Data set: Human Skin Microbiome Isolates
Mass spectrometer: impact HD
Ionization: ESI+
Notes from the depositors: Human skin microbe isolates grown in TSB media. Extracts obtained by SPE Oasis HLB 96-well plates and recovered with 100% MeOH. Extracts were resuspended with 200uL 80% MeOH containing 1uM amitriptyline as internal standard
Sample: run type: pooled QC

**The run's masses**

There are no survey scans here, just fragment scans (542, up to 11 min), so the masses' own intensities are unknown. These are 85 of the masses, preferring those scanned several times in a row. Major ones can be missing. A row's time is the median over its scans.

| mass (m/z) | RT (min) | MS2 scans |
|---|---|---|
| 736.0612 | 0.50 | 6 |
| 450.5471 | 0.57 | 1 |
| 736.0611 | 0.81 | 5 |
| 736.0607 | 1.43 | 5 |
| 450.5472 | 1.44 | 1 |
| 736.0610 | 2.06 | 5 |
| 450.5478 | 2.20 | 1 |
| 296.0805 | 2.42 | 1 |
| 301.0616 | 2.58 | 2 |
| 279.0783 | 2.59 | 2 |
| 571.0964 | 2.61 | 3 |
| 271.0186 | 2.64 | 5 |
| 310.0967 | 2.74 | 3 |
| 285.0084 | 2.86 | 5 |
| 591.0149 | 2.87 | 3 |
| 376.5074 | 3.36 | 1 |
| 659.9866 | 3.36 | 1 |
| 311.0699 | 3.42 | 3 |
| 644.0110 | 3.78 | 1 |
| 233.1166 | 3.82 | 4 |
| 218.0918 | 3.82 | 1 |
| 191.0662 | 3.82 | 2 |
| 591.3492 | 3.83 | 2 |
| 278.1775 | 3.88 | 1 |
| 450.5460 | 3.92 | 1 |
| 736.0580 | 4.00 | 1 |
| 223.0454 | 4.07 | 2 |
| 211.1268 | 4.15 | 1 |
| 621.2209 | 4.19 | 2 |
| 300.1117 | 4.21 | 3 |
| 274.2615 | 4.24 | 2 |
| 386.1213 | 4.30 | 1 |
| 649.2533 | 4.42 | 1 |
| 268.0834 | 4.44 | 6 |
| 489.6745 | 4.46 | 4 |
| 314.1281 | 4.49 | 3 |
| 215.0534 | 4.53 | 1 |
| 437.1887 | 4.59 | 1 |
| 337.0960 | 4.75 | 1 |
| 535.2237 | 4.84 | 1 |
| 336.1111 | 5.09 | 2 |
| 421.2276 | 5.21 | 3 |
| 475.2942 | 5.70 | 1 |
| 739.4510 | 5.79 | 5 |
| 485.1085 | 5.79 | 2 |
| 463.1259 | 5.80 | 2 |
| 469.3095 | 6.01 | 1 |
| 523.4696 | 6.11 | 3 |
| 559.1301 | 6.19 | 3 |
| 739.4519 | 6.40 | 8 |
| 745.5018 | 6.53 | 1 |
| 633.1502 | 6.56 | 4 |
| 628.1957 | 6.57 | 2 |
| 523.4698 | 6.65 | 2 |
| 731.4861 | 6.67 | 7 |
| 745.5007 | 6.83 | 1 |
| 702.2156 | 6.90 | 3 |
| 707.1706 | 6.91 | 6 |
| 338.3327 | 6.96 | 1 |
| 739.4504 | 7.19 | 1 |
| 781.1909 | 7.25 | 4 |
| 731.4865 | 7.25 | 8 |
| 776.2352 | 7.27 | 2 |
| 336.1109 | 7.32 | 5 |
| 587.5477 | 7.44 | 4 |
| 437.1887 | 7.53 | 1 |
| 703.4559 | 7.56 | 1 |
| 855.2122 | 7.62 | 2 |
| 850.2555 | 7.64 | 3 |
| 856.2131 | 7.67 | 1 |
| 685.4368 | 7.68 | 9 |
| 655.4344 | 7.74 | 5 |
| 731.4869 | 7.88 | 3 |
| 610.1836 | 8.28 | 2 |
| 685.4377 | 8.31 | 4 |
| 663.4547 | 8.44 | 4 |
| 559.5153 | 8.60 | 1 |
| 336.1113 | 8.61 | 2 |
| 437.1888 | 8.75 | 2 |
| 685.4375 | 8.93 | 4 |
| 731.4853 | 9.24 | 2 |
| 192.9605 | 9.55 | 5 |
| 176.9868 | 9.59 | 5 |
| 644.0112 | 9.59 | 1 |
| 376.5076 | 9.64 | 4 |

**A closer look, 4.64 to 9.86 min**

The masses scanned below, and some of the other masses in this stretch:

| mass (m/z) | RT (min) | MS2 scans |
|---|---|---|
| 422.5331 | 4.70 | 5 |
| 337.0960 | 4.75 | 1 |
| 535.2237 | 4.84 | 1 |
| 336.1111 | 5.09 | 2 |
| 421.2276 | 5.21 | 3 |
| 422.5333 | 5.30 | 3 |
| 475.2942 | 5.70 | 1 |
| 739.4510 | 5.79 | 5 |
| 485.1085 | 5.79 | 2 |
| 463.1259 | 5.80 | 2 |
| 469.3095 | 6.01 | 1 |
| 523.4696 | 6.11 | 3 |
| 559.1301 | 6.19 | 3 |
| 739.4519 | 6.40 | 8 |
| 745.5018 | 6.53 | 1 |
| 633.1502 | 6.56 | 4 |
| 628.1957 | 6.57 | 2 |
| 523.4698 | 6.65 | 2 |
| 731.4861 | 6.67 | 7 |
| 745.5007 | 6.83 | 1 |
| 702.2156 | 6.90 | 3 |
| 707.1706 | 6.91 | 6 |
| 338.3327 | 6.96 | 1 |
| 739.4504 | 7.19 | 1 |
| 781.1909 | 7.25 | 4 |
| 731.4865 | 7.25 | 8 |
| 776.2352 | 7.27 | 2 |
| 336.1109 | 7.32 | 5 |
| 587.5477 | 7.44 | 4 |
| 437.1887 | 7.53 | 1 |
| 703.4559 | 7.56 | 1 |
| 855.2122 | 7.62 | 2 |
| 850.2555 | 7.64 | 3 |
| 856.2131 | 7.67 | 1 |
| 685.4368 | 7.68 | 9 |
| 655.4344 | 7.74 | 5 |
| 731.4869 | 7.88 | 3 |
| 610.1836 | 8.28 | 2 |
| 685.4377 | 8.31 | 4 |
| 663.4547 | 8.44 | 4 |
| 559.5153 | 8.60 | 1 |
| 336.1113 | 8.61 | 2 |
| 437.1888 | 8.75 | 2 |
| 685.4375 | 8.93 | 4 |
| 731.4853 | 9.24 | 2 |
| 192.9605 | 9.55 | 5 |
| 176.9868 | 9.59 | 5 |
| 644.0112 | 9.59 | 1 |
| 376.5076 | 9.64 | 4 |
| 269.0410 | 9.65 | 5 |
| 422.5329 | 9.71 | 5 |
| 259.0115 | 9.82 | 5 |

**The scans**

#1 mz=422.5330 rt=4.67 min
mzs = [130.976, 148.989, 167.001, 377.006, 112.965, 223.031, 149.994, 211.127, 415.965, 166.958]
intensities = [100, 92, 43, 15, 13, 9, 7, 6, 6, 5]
Reads as inorganic or metal-containing ion. Confidence 0.80.

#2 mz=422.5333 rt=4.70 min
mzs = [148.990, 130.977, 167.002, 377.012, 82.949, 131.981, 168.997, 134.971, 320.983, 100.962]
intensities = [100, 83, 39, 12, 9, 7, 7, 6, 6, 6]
Reads as inorganic or metal-containing ion. Confidence 0.80.

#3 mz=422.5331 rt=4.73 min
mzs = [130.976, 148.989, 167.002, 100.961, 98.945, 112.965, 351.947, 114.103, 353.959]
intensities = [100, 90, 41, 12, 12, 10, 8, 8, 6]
Reads as inorganic or metal-containing ion. Confidence 0.80.

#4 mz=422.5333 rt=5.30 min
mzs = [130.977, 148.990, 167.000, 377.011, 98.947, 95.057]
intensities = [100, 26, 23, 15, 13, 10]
Reads as inorganic or metal-containing ion. Confidence 0.80.

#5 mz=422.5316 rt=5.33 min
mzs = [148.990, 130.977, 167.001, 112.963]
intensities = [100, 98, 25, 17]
Reads as inorganic or metal-containing ion. A better scan would help confirm this. Confidence 0.76.

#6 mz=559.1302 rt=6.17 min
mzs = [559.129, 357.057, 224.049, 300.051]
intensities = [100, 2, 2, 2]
Tentative composition C26H25ClN6NaO3S+. A better scan would help confirm this. Confidence 0.69.
Possible structures for C26H25ClN6O3S [M+Na]+ (probability): N#CCCN(C1CCCC1)S(=O)(=O)c1ccc(Nc2ncc3c(n2)-c2ccc(Cl)cc2NC(=O)C3)cc1: 0.08; [C-]#[N+]CCN(C1CCCC1)S(=O)(=O)c1ccc(Nc2ncc3c(n2)-c2ccc(Cl)cc2NC(=O)C3)cc1: 0.03; none of these: 0.89

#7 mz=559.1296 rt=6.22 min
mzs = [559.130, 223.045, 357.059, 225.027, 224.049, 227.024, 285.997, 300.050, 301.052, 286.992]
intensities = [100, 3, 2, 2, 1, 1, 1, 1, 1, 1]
Tentative composition C26H25ClN6NaO3S+. A better scan would help confirm this. Confidence 0.69.
Possible structures for C26H25ClN6O3S [M+Na]+ (probability): N#CCCN(C1CCCC1)S(=O)(=O)c1ccc(Nc2ncc3c(n2)-c2ccc(Cl)cc2NC(=O)C3)cc1: 0.08; [C-]#[N+]CCN(C1CCCC1)S(=O)(=O)c1ccc(Nc2ncc3c(n2)-c2ccc(Cl)cc2NC(=O)C3)cc1: 0.03; none of these: 0.89
Peaks: m/z 223.045 C14H9NS+•; m/z 357.059 C22H13O3S+; m/z 559.130 precursor

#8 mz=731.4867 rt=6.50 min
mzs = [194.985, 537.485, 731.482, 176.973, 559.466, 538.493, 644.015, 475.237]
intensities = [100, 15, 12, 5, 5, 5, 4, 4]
Tentative composition C37H73NaO10P+.
Peaks: m/z 537.485 C32H66NaO4+; m/z 731.482 precursor

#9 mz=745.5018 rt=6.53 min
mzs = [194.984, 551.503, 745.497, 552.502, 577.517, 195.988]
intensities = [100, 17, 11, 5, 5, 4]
Tentative composition C38H75NaO10P+.

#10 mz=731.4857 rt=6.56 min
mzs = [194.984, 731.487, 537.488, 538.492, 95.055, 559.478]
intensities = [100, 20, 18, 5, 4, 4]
Tentative composition C37H73NaO10P+.
Peaks: m/z 537.488 C34H65O4+; m/z 731.487 precursor

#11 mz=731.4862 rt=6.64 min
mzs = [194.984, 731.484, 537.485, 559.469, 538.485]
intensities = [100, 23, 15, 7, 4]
Formula candidates: C37H73NaO10P+ 0.09.

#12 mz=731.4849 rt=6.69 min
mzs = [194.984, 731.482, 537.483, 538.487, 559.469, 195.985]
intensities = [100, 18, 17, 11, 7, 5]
Tentative composition C37H73NaO10P+.
Peaks: m/z 559.469 C34H64NaO4+; m/z 731.482 precursor

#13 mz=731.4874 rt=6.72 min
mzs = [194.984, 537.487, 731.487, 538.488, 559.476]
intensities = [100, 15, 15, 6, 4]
Formula candidates: C39H72O10P+ 0.69. The first would be C39H71O10P as [M+H]+.

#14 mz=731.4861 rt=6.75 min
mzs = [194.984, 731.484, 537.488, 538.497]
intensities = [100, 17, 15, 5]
Tentative composition C37H73NaO10P+.
Peaks: m/z 537.488 C34H65O4+; m/z 731.484 precursor

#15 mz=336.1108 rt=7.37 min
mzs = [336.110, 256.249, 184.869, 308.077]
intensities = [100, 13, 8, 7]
Tentative composition C17H14N5O3+. A better scan would help confirm this.

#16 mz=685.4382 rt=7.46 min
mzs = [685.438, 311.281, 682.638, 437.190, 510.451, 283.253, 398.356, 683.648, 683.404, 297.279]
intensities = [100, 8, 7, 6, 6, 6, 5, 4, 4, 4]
The ion is C42H63NaO4P+. This ion alone may not settle the call.

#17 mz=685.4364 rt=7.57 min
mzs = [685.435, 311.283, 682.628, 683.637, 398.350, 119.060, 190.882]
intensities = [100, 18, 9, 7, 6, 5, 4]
Tentative composition C42H63NaO4P+. This ion alone may not settle the call.

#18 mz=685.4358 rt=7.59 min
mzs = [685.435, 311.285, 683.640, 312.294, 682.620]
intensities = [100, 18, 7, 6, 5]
Tentative composition C42H63NaO4P+. This ion alone may not settle the call. Confidence 0.74.

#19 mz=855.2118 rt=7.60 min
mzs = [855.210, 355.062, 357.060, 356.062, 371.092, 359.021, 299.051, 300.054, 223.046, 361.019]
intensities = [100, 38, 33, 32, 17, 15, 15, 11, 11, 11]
Tentative composition C42H40NaO18+. A better scan would help confirm this. Confidence 0.83.
Peaks: m/z 357.060 C18H13O8+; m/z 361.019 C16H9O10+; m/z 371.092 C23H15O5+; m/z 855.210 precursor

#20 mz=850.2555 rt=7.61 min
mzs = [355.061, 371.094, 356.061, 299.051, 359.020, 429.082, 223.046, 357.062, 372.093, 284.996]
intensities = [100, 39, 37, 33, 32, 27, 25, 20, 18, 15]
Tentative composition C42H44NO18+. This ion alone may not settle the call. Confidence 0.78.
Peaks: m/z 284.996 C6H7NO12+•; m/z 356.061 C14H14NO10+; m/z 357.062 C21H11NO5+•; m/z 372.093 C15H18NO10+; m/z 429.082 C21H17O10+

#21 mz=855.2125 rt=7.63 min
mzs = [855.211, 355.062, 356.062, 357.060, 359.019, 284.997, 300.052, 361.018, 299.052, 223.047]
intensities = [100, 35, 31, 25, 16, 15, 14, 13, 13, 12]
Tentative composition C42H40NaO18+. A better scan would help confirm this. Confidence 0.78.
Peaks: m/z 299.052 C14H12NaO6+; m/z 357.060 C18H13O8+; m/z 361.018 C16H9O10+; m/z 855.211 precursor

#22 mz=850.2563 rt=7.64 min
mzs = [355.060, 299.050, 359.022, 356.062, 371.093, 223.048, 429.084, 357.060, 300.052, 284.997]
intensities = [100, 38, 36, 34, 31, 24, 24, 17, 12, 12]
Tentative composition C42H44NO18+. This ion alone may not settle the call. Confidence 0.76.
Peaks: m/z 223.048 C10H9NO5+•; m/z 284.997 C6H7NO12+•; m/z 357.060 C18H13O8+; m/z 429.084 C24H15NO7+•

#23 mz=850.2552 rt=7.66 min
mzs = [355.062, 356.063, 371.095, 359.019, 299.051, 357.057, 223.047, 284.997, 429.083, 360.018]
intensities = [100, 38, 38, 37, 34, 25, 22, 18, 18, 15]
Tentative composition C42H44NO18+. This ion alone may not settle the call. Confidence 0.78.
Peaks: m/z 223.047 C10H9NO5+•; m/z 284.997 C6H7NO12+•; m/z 360.018 C9H12O15+•; m/z 429.083 C24H15NO7+•

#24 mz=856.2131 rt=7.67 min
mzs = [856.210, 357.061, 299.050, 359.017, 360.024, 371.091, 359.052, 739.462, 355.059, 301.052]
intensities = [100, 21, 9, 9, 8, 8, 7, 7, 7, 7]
Tentative composition C42H40NaO18+. What was isolated is the M+1 isotope of that ion. Confidence 0.67.

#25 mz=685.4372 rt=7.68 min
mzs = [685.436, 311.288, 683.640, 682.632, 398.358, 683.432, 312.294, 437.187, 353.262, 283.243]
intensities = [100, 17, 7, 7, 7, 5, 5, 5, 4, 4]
The ion is C42H63NaO4P+. This ion alone may not settle the call.

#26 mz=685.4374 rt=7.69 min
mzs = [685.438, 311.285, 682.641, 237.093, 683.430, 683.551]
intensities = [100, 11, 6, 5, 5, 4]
The ion is C42H63NaO4P+. This ion alone may not settle the call.

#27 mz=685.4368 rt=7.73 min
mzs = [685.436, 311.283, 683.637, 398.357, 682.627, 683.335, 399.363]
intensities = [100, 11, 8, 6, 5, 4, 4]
Tentative composition C42H63NaO4P+. This ion alone may not settle the call.

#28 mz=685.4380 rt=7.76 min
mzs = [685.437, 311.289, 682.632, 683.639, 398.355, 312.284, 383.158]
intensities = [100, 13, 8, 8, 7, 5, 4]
Tentative composition C42H63NaO4P+. This ion alone may not settle the call.

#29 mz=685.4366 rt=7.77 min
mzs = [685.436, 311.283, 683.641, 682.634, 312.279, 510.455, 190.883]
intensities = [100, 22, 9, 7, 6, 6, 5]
Likely Tris(2,4-di-tert-butylphenyl)phosphate, CC(C)(C)c1ccc(OP(=O)(Oc2ccc(C(C)(C)C)cc2C(C)(C)C)Oc2ccc(C(C)(C)C)cc2C(C)(C)C)c(C(C)(C)C)c1 (C42H63O4P, [M+Na]+). Confidence 0.74. Class: Organic phosphoric acids and derivatives. This ion alone may not settle the call.

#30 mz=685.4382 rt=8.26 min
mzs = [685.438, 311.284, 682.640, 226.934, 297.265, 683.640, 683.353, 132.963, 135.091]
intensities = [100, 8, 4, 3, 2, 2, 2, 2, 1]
Tentative composition C42H63NaO4P+. This ion alone may not settle the call.

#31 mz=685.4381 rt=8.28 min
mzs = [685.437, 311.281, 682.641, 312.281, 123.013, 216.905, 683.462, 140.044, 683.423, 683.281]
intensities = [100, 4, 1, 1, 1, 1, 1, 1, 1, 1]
The ion is C42H63NaO4P+. This ion alone may not settle the call.

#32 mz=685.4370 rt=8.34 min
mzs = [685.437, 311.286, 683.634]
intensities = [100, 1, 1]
Tentatively Tris(2,4-di-tert-butylphenyl)phosphate, CC(C)(C)c1ccc(OP(=O)(Oc2ccc(C(C)(C)C)cc2C(C)(C)C)Oc2ccc(C(C)(C)C)cc2C(C)(C)C)c(C(C)(C)C)c1 (C42H63O4P, [M+Na]+). Confidence 0.61. Class: Organic phosphoric acids and derivatives. This ion alone may not settle the call.

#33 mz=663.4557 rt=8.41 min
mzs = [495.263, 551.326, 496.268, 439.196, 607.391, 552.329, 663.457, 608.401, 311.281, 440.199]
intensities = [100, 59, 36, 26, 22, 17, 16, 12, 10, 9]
The ion is C42H64O4P+. A better scan would help confirm this.

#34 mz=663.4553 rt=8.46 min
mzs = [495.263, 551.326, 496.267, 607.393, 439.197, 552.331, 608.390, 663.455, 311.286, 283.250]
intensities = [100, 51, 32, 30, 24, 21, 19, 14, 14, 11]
The ion is C42H64O4P+. A better scan would help confirm this.

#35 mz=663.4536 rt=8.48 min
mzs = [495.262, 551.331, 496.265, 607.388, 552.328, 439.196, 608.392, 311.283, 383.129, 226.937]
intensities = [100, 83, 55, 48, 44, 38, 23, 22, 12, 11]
The ion is C42H64O4P+. A better scan would help confirm this.

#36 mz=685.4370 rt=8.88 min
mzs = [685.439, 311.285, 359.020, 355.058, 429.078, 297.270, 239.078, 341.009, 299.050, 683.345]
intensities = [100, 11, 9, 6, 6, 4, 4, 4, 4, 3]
The ion is C42H63NaO4P+. This ion alone may not settle the call.

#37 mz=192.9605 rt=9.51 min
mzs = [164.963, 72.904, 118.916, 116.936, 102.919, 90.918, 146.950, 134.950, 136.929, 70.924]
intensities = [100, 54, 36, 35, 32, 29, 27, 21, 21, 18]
Reads as inorganic or metal-containing ion. Confidence 0.80.

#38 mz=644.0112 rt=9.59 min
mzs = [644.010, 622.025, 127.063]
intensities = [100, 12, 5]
Reads as inorganic or metal-containing ion. A better scan would help confirm this. Confidence 0.78.

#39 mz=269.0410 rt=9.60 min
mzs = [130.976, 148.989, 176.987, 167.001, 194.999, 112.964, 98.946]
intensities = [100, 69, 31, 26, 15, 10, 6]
Reads as inorganic or metal-containing ion. Confidence 0.80.

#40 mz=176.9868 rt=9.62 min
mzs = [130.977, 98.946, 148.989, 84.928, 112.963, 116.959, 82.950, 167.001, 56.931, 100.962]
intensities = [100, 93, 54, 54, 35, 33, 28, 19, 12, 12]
Reads as inorganic or metal-containing ion. Confidence 0.80.

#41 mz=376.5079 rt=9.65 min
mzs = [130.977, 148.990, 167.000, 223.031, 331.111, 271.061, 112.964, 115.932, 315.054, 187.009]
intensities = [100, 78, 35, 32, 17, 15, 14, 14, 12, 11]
Reads as inorganic or metal-containing ion. A better scan would help confirm this. Confidence 0.78.

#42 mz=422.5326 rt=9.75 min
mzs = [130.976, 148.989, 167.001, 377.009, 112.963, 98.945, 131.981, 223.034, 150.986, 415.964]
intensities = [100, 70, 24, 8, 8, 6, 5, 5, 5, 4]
Reads as inorganic or metal-containing ion. Confidence 0.80.

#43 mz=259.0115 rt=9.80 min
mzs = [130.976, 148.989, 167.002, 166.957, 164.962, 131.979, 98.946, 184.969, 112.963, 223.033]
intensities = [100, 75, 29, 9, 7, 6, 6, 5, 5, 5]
Reads as inorganic or metal-containing ion. A better scan would help confirm this. Confidence 0.59.

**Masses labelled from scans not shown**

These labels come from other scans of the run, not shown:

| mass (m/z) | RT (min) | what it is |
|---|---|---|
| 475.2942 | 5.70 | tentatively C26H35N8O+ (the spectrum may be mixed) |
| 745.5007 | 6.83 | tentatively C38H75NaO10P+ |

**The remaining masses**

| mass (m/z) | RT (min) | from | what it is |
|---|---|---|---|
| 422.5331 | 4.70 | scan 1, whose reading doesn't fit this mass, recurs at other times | unknown (perhaps background, or a peak's tail) |
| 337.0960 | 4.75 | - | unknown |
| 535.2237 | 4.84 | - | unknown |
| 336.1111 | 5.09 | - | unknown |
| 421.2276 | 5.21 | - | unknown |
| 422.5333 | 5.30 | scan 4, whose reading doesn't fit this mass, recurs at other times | unknown (perhaps background, or a peak's tail) |
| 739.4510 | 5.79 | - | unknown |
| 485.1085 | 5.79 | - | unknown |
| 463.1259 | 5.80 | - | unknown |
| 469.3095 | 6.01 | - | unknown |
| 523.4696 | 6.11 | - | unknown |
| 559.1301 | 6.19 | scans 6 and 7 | tentatively C26H25ClN6NaO3S+ |
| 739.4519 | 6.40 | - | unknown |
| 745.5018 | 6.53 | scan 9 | tentatively C38H75NaO10P+ |
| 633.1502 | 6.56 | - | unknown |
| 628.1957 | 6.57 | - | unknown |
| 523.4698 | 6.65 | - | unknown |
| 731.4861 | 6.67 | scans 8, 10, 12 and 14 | tentatively C37H73NaO10P+ |
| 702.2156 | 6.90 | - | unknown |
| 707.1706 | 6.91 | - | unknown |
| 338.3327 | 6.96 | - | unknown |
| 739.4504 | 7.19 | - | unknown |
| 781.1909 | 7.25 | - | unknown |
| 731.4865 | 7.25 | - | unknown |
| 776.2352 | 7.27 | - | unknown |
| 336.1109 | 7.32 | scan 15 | tentatively C17H14N5O3+ |
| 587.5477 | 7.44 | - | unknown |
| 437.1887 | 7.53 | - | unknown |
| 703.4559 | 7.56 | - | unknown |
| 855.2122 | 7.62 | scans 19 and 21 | tentatively C42H40NaO18+ |
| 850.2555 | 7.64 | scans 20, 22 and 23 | tentatively C42H44NO18+ |
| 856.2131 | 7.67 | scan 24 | perhaps an isotope peak of C42H40NaO18+ |
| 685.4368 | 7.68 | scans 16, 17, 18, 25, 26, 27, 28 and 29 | likely Tris(2,4-di-tert-butylphenyl)phosphate, C42H63O4P [M+Na]+, usually a lab contaminant |
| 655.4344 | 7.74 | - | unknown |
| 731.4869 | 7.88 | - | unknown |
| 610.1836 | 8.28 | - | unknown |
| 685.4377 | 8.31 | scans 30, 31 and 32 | tentatively Tris(2,4-di-tert-butylphenyl)phosphate, C42H63O4P [M+Na]+, usually a lab contaminant |
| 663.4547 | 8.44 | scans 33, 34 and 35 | probably C42H64O4P+ |
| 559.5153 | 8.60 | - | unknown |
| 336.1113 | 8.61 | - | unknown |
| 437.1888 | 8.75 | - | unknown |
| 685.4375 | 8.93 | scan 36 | probably C42H63NaO4P+ |
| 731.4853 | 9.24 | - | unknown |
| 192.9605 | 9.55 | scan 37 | probably an inorganic or metal-containing ion |
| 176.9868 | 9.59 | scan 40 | probably an inorganic or metal-containing ion |
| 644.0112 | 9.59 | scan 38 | probably an inorganic or metal-containing ion |
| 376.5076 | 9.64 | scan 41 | probably an inorganic or metal-containing ion |
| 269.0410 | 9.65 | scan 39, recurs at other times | probably an inorganic or metal-containing ion (perhaps background, or a peak's tail) |
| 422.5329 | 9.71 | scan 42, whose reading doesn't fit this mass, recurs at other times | unknown (perhaps background, or a peak's tail) |
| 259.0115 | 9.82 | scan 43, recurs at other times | probably an inorganic or metal-containing ion (perhaps background, or a peak's tail) |